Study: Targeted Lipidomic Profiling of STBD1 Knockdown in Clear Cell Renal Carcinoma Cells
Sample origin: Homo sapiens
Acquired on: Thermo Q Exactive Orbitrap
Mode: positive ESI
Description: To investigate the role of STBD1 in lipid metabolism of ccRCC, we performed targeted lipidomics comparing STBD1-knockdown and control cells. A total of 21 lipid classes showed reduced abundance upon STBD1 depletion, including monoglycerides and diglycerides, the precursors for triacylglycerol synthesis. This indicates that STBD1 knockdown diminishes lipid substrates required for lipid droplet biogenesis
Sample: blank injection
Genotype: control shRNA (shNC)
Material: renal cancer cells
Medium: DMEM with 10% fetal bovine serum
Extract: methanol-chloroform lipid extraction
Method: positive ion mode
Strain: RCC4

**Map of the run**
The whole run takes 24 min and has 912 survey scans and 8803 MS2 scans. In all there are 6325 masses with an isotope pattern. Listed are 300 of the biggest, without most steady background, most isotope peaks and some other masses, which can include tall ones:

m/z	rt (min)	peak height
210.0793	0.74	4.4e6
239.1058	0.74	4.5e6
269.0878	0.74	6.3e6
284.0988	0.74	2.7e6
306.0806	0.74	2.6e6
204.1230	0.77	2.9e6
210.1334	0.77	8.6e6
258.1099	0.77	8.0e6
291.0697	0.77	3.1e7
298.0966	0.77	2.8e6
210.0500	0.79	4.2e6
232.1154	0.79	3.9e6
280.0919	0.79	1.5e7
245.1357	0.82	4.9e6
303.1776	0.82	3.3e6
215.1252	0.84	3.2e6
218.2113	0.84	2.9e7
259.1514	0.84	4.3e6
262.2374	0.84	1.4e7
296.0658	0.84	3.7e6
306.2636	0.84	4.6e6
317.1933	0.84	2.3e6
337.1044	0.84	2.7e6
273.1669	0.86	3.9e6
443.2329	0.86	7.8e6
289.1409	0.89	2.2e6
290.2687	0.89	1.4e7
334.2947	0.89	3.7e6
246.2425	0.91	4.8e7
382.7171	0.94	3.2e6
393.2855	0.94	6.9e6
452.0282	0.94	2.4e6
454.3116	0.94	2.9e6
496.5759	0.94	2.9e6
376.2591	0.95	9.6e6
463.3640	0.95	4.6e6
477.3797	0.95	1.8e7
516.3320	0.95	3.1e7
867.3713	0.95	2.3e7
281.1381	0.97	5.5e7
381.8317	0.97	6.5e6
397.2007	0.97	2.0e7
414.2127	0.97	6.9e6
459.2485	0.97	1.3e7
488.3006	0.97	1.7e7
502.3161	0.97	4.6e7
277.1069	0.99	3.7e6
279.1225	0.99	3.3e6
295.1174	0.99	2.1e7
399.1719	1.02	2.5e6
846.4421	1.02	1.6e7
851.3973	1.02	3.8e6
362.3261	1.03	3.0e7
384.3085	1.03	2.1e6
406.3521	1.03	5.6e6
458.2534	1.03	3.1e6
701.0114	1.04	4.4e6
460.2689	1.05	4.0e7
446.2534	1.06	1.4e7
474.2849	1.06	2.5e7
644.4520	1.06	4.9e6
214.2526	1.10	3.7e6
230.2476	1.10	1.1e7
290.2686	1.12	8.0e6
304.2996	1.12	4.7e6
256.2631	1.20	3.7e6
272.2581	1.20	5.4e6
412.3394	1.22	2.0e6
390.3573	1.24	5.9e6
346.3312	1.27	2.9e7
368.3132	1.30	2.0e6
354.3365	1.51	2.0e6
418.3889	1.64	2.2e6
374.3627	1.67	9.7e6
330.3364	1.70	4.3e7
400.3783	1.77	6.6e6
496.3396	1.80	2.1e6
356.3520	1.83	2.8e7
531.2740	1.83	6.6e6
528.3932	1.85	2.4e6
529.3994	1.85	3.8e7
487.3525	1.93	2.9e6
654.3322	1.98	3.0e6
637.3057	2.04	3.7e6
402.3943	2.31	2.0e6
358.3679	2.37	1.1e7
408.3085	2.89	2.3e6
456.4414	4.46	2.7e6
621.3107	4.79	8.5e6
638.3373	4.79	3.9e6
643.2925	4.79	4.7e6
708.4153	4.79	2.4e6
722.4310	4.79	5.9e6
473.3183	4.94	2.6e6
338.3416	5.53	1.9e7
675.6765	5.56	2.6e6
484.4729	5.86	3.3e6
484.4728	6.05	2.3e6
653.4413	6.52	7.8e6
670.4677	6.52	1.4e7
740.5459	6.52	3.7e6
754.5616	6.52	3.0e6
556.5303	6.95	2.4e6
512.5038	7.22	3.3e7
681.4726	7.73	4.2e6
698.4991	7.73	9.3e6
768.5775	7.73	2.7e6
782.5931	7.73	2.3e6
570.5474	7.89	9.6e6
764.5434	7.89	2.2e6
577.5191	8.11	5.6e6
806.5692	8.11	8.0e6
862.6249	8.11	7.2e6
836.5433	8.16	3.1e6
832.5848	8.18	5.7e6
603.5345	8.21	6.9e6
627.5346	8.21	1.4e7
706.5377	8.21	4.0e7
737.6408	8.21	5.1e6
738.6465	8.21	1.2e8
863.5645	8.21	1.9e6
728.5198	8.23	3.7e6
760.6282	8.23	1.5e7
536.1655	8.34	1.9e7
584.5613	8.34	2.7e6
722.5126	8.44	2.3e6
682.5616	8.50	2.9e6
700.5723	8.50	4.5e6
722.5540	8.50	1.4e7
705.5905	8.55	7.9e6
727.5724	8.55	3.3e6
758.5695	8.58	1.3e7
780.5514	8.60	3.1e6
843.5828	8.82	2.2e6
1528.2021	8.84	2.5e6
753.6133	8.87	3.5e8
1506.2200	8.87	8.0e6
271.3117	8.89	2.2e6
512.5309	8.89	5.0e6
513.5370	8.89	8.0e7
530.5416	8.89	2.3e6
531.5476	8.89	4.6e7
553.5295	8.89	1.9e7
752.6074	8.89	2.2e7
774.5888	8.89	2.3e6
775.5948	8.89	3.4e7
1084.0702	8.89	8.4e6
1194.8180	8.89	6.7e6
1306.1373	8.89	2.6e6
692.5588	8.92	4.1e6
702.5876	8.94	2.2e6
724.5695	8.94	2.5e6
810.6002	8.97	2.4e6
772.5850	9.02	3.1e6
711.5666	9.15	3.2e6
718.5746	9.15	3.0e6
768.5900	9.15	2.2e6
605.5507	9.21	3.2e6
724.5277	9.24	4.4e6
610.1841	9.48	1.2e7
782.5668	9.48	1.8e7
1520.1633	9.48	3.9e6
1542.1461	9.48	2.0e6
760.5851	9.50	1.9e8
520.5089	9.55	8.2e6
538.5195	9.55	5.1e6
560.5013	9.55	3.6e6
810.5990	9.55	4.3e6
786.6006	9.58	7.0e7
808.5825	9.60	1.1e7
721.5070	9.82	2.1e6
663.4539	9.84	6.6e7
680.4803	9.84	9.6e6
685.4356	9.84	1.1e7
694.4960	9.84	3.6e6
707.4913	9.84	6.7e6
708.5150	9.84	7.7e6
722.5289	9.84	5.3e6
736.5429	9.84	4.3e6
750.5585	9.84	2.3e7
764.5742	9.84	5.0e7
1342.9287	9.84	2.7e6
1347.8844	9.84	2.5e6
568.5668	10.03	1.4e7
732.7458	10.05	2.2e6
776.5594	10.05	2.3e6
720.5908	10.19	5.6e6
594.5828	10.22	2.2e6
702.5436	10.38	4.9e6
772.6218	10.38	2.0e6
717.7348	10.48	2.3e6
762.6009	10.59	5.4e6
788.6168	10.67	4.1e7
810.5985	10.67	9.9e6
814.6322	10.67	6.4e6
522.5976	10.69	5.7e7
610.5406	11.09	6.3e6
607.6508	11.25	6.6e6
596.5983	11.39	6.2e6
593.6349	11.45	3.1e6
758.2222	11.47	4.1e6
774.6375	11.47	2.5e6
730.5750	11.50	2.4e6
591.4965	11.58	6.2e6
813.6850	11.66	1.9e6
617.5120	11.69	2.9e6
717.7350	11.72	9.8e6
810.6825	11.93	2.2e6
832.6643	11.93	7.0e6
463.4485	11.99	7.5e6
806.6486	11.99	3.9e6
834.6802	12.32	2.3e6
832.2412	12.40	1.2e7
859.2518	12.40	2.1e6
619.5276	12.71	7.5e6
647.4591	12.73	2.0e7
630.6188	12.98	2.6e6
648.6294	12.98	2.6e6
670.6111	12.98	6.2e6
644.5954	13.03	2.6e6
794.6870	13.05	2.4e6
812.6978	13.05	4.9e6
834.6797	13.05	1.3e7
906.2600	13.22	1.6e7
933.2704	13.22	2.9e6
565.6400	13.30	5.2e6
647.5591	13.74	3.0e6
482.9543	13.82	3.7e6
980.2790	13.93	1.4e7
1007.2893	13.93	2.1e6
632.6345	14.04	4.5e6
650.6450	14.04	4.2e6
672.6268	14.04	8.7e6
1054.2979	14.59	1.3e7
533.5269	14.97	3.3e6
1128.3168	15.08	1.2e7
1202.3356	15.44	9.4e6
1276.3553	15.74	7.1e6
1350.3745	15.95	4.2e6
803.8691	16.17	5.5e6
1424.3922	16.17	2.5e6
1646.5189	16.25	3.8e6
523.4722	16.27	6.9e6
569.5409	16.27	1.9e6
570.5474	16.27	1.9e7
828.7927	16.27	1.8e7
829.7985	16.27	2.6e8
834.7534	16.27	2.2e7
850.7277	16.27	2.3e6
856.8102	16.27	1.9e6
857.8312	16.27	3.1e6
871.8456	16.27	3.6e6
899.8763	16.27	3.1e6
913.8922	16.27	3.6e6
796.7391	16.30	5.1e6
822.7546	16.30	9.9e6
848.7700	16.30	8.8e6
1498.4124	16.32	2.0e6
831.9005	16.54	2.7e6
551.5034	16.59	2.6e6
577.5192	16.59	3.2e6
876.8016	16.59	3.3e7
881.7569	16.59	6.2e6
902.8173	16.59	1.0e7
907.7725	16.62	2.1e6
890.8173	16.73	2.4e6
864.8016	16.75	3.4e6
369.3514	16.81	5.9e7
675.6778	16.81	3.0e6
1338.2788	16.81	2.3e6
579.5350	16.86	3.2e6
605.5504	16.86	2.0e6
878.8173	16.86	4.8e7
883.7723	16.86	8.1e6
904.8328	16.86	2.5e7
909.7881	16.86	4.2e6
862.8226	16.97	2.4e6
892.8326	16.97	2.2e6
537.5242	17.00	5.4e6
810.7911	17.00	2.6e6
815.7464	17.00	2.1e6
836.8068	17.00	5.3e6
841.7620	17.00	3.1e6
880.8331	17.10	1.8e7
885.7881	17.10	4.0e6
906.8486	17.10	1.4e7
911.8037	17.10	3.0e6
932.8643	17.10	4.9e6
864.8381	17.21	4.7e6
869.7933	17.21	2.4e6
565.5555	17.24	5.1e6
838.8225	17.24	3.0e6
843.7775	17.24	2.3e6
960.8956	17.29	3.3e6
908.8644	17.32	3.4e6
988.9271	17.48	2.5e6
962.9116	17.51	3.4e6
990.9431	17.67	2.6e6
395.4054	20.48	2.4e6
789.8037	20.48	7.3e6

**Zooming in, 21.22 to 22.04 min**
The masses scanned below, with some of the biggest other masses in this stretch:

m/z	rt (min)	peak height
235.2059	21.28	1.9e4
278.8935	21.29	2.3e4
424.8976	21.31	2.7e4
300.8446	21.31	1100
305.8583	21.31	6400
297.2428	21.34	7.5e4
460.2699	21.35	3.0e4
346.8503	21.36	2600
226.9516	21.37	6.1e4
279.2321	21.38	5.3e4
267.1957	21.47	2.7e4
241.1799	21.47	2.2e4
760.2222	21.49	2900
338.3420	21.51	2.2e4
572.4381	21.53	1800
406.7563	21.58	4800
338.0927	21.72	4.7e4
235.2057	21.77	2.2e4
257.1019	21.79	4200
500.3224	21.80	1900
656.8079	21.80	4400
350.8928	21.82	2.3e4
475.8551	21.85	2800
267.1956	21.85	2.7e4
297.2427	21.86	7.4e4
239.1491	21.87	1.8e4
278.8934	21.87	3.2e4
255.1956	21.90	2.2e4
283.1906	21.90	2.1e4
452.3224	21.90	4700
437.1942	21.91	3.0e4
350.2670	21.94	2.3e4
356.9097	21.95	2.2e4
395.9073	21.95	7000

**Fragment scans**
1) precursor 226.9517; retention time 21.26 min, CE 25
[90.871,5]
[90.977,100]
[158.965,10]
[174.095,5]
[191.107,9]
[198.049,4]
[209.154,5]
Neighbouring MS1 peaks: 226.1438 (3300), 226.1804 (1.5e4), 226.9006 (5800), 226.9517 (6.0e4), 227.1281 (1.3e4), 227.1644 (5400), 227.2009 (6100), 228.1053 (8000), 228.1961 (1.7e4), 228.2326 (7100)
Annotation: Likely salt cluster ion. (p = 0.97)

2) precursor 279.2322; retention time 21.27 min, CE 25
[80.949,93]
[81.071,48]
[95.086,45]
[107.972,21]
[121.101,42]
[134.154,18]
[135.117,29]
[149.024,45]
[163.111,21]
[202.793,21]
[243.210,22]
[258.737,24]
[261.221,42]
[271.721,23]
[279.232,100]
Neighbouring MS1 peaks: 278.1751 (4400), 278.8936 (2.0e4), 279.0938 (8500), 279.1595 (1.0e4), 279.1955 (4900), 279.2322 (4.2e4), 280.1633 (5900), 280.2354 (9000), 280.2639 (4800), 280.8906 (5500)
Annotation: Ion formula C18H31O2+; adduct and structure open. This scan alone may not settle the call. The spectrum may be mixed.

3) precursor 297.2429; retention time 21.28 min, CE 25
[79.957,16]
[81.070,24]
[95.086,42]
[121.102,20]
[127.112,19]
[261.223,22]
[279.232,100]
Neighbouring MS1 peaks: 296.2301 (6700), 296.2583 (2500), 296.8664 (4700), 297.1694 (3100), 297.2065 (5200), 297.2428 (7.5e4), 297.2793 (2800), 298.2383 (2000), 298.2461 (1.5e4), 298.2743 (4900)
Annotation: Ion formula C18H33O3+; adduct and structure open. (p = 1.00).
Assigned peaks: 81.070 C6H9+ | 95.086 C7H11+ | 121.102 C9H13+ | 127.112 C8H15O+ | 261.223 C18H29O+ | 279.232 C18H31O2+

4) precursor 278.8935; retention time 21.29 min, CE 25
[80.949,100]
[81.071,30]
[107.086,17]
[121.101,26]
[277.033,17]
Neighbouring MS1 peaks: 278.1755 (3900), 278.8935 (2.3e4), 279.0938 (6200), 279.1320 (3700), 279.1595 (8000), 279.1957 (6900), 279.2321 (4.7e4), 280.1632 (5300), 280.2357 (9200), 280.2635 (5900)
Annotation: Formula: undetermined. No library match. The spectrum may be mixed.

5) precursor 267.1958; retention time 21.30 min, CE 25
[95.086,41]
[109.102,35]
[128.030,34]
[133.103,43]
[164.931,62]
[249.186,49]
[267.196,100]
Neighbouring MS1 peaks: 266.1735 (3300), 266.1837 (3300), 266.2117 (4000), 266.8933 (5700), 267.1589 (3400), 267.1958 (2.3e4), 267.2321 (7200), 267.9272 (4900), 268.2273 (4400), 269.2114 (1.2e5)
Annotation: Best ion formula, uncertain: C16H27O3+. (p = 0.86) The spectrum may be mixed.
Assigned peaks: 95.086 C7H11+ | 109.102 C8H13+ | 133.103 C10H13+ | 249.186 C16H25O2+ | 267.196 C16H27O3+ precursor

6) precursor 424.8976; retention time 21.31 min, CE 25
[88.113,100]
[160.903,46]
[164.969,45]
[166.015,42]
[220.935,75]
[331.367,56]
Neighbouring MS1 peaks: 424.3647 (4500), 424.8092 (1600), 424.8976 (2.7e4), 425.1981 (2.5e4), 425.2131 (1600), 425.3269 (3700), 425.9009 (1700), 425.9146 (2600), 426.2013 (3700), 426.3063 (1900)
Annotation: Likely inorganic or metal-containing ion. This scan alone may not settle the call. (p = 0.78) The spectrum may be mixed.

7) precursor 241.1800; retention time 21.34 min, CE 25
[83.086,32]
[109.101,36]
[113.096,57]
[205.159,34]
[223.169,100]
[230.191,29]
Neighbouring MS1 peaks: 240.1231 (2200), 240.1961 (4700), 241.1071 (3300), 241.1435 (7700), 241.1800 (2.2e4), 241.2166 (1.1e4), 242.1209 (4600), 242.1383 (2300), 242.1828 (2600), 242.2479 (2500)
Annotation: Best ion formula, uncertain: C14H25O3+. (p = 0.80) The spectrum may be mixed.
Assigned peaks: 83.086 C6H11+ | 109.101 C8H13+ | 113.096 C7H13O+ | 205.159 C14H21O+
Candidates, with the chance of each: 11% CCC(O)(CC)C1(C)CCC(C(=O)O)C(C)(C)O1 as [M+H-H2O]+ | 4% CC(C)C(=O)CCC1(C)OC2(C)CCC1C2O as [M+H]+ | 3% 14-methyl-oxacyclotetradecane-2,11-dione, CC1CCC(=O)CCCCCCCCC(=O)O1 as [M+H]+ | 82% something else

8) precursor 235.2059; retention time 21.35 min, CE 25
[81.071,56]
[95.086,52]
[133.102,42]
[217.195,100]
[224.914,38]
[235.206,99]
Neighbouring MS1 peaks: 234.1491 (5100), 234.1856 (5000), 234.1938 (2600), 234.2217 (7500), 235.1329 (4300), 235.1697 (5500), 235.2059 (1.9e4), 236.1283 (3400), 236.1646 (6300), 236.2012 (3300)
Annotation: Ion formula C16H27O+; adduct and structure open. (p = 0.97).
Assigned peaks: 81.071 C6H9+ | 95.086 C7H11+ | 133.102 C10H13+ | 235.206 C16H27O+ precursor
Candidates for C16H26O [M+H]+, with the chance of each: 8% CC12CCCC3CC1C1(CCCC1)C(O)C32C | 4% C=C1C2CC(CC2C2CCCC(O)C2)C1(C)C | 88% something else

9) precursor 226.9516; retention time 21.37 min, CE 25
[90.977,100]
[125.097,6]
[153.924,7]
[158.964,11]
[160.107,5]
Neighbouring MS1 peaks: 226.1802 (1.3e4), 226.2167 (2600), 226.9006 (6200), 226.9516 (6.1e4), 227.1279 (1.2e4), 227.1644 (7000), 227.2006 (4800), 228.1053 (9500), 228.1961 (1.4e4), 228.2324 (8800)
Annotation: Likely salt cluster ion. (p = 0.65)

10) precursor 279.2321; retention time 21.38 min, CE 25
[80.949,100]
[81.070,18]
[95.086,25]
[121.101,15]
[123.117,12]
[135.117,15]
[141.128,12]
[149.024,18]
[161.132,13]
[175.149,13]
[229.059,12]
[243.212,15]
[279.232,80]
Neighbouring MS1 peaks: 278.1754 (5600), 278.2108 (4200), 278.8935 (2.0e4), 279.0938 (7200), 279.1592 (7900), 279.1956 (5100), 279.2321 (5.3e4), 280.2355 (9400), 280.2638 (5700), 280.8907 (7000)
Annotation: Ion formula C18H31O2+; adduct and structure open. The spectrum may be mixed.

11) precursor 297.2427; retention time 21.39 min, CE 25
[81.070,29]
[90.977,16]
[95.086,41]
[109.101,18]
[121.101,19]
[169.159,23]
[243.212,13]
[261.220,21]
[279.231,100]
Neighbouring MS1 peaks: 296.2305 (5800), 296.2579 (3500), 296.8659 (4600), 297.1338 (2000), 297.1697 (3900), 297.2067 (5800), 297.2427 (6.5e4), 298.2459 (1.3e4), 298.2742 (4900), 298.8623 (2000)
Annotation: Ion formula C18H33O3+; adduct and structure open. (p = 1.00).
Assigned peaks: 81.070 C6H9+ | 95.086 C7H11+ | 109.101 C8H13+ | 121.101 C9H13+ | 169.159 C11H21O+ | 243.212 C18H27+

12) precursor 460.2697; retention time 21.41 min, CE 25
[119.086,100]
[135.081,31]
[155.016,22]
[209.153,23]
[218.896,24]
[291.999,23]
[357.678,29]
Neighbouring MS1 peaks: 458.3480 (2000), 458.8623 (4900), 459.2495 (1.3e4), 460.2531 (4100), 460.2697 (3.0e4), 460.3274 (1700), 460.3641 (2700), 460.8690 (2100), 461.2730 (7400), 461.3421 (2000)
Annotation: Small ions: 135.081 C9H11O+, 119.086 C9H11+. Formula: undetermined. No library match.

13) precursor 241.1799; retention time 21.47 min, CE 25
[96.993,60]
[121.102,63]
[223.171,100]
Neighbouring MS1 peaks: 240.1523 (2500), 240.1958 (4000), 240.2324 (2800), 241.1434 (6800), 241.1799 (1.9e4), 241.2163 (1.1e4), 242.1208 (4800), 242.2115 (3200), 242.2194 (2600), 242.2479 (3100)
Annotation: Ion formula C14H25O3+; adduct and structure open. (p = 0.94).
Assigned peaks: 121.102 C9H13+ | 223.171 C14H23O2+

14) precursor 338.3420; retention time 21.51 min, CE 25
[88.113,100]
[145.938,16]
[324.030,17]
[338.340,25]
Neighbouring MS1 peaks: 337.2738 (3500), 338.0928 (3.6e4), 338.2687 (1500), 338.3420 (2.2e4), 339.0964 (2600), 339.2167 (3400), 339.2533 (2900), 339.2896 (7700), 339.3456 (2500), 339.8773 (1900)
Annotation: Best ion formula, uncertain: C22H44NO+. (p = 0.86) The spectrum may be mixed.
Assigned peaks: 88.113 C5H14N+ | 338.340 C22H44NO+ precursor
Candidates for C22H43NO [M+H]+, with the chance of each: 35% N-pentylheptadec-9-enamide, CCCCCCCC=CCCCCCCCC(=O)NCCCCC | 65% something else

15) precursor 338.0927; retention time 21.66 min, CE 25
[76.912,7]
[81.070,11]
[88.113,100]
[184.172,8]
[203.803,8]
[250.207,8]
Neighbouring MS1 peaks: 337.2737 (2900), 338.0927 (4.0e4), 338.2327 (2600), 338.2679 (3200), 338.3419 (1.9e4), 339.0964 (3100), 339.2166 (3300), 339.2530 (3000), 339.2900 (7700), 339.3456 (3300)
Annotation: Small ions: 88.113 C5H14N+, 81.070 C6H9+. Formula: undetermined. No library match.

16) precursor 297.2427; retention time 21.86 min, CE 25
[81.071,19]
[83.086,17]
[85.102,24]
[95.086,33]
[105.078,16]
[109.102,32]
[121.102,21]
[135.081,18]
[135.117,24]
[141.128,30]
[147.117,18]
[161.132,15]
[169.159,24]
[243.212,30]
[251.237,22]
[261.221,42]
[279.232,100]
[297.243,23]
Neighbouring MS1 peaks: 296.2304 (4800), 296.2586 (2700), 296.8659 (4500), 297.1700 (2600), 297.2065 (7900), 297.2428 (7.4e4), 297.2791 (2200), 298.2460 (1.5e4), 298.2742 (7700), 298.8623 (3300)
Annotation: Ion formula C18H33O3+; adduct and structure open. (p = 1.00).
Assigned peaks: 81.071 C6H9+ | 83.086 C6H11+ | 85.102 C6H13+ | 95.086 C7H11+ | 109.102 C8H13+ | 121.102 C9H13+ | 135.081 C9H11O+ | 135.117 C10H15+ | 141.128 C9H17O+ | 147.117 C11H15+ | 169.159 C11H21O+ | 243.212 C18H27+ | 279.232 C18H31O2+ | 297.243 C18H33O3+ precursor

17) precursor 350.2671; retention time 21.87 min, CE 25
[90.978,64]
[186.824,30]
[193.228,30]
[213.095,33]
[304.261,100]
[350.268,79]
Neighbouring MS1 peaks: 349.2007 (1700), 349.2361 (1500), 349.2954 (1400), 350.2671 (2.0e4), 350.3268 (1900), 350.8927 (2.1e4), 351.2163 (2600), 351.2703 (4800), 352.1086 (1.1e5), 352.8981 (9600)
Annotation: Best ion formula, uncertain: C19H37NNaO3+. This scan alone may not settle the call.

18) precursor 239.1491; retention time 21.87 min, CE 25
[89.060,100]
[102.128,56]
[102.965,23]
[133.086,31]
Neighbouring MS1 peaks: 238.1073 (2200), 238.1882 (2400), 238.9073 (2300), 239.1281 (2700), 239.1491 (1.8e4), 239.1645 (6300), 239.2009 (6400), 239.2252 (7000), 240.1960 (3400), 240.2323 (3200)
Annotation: Tentatively pentaethylene glycol, OCCOCCOCCOCCOCCO (C10H22O6, [M+H]+). (p = 0.67) The spectrum may be mixed.
Assigned peaks: 89.060 C4H9O2+ | 133.086 C6H13O3+
Candidates for C10H22O6 [M+H]+, with the chance of each: 67% pentaethylene glycol, OCCOCCOCCOCCOCCO | 33% something else

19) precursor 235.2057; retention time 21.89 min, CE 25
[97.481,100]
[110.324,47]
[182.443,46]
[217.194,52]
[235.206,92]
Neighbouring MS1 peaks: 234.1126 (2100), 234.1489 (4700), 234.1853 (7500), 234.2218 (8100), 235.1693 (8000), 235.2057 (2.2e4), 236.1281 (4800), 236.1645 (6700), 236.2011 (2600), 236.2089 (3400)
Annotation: Ion formula C16H27O+; adduct and structure open. This scan alone may not settle the call. Some main peaks are unassigned, so the spectrum may be mixed.

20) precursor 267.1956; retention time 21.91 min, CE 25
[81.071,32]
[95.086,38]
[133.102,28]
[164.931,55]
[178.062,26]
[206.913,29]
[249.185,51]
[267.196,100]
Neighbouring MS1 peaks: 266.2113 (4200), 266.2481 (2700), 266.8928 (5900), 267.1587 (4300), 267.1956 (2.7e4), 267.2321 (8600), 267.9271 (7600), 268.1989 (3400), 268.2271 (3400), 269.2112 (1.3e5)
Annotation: Best ion formula, uncertain: C16H27O3+.

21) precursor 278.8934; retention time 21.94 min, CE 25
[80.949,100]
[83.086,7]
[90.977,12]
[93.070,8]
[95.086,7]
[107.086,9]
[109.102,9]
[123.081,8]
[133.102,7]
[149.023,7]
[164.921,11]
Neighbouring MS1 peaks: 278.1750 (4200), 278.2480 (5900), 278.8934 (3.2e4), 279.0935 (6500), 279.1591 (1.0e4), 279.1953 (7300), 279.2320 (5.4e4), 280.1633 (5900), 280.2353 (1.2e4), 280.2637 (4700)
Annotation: Likely inorganic or metal-containing ion. This scan alone may not settle the call. (p = 0.78) The spectrum may be mixed.

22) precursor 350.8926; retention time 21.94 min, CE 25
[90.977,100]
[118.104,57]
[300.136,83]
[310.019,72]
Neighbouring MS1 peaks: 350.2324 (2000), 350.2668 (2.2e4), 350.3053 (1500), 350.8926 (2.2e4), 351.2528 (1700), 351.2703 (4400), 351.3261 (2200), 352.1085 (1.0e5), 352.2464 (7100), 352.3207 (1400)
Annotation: Likely inorganic or metal-containing ion. This scan alone may not settle the call. (p = 0.78)

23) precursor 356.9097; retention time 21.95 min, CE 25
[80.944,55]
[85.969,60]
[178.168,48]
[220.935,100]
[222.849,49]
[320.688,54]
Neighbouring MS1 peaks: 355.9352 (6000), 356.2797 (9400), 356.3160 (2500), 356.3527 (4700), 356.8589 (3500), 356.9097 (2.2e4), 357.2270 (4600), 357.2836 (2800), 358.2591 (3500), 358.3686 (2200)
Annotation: Likely inorganic or metal-containing ion. (p = 0.65)

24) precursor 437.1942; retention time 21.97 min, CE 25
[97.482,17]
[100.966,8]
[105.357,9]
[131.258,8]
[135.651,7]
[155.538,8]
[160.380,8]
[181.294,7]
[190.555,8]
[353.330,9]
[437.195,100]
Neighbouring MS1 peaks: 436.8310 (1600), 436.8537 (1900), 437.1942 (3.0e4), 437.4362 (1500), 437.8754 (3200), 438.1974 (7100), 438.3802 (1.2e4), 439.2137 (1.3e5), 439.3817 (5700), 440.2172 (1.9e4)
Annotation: Best ion formula, uncertain: C24H30NaO6+. This ion alone may not settle the call.

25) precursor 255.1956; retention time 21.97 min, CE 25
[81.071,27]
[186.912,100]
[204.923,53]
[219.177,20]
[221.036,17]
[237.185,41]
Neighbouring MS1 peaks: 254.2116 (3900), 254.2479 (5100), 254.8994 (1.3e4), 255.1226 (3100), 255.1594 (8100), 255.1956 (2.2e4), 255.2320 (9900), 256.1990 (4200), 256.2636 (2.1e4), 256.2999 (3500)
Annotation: Best ion formula, uncertain: C15H27O3+. This ion alone may not settle the call. Some main peaks are unassigned, so the spectrum may be mixed. The spectrum may be mixed.

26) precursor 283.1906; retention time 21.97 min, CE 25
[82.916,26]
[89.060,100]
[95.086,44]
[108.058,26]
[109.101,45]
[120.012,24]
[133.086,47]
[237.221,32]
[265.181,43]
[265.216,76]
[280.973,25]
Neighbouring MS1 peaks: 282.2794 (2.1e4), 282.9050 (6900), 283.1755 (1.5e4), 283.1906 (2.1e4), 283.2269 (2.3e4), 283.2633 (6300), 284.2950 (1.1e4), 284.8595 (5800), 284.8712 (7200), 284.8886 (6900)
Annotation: Best ion formula, uncertain: C16H27O4+. (p = 0.77) The spectrum may be mixed.
Assigned peaks: 95.086 C7H11+ | 108.058 C7H8O+• | 109.101 C8H13+ | 265.181 C16H25O3+
Candidates for C16H26O4 [M+H]+, with the chance of each: 11% CC1CCC2C(C)C(C)OC3OC4(C)CCC1C32OO4 | 89% something else

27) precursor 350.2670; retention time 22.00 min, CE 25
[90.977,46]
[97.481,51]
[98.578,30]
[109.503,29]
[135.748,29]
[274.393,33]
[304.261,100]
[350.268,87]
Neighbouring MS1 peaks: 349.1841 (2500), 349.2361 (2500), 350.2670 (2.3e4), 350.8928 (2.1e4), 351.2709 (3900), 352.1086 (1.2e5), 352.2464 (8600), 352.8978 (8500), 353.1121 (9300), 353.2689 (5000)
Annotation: Best ion formula, uncertain: C19H37NNaO3+. This scan alone may not settle the call. Some main peaks are unassigned, so the spectrum may be mixed.

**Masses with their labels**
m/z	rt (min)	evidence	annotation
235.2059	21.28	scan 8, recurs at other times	C16H27O+ (perhaps background, or a peak's tail)
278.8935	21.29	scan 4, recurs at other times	unassigned (perhaps background, or a peak's tail)
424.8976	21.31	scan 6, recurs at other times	probably an inorganic or metal-containing ion (perhaps background, or a peak's tail)
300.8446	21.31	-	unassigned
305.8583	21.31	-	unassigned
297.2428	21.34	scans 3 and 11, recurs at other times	C18H33O3+ (perhaps background, or a peak's tail)
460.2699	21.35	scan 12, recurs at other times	unassigned (perhaps background, or a peak's tail)
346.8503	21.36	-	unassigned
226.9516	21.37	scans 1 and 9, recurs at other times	probably a salt cluster ion (perhaps background, or a peak's tail)
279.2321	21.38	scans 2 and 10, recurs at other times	probably C18H31O2+ (the spectrum may be mixed) (perhaps background, or a peak's tail)
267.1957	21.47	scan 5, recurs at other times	tentatively C16H27O3+ (the spectrum may be mixed) (perhaps background, or a peak's tail)
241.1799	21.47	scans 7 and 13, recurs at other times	tentatively C14H25O3+ (the spectrum may be mixed) (perhaps background, or a peak's tail)
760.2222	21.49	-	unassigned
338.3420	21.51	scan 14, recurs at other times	tentatively C22H44NO+ (the spectrum may be mixed) (perhaps background, or a peak's tail)
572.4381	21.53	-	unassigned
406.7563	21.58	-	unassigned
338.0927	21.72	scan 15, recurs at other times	unassigned (perhaps background, or a peak's tail)
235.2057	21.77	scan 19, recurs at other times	probably C16H27O+ (the spectrum may be mixed) (perhaps background, or a peak's tail)
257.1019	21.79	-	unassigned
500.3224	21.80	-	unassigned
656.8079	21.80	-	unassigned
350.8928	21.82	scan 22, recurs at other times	probably an inorganic or metal-containing ion (perhaps background, or a peak's tail)
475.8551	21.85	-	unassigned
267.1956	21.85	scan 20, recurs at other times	tentatively C16H27O3+ (perhaps background, or a peak's tail)
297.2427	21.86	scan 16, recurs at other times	C18H33O3+ (perhaps background, or a peak's tail)
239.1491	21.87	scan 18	tentatively pentaethylene glycol, C10H22O6 [M+H]+ (the spectrum may be mixed), usually a lab contaminant
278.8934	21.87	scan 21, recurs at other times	probably an inorganic or metal-containing ion (perhaps background, or a peak's tail)
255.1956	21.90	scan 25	tentatively C15H27O3+ (the spectrum may be mixed)
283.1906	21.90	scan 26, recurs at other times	tentatively C16H27O4+ (the spectrum may be mixed) (perhaps background, or a peak's tail)
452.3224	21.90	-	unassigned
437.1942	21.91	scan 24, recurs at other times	tentatively C24H30NaO6+ (perhaps background, or a peak's tail)
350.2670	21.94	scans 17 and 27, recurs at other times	tentatively C19H37NNaO3+ (perhaps background, or a peak's tail)
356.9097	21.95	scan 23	probably an inorganic or metal-containing ion
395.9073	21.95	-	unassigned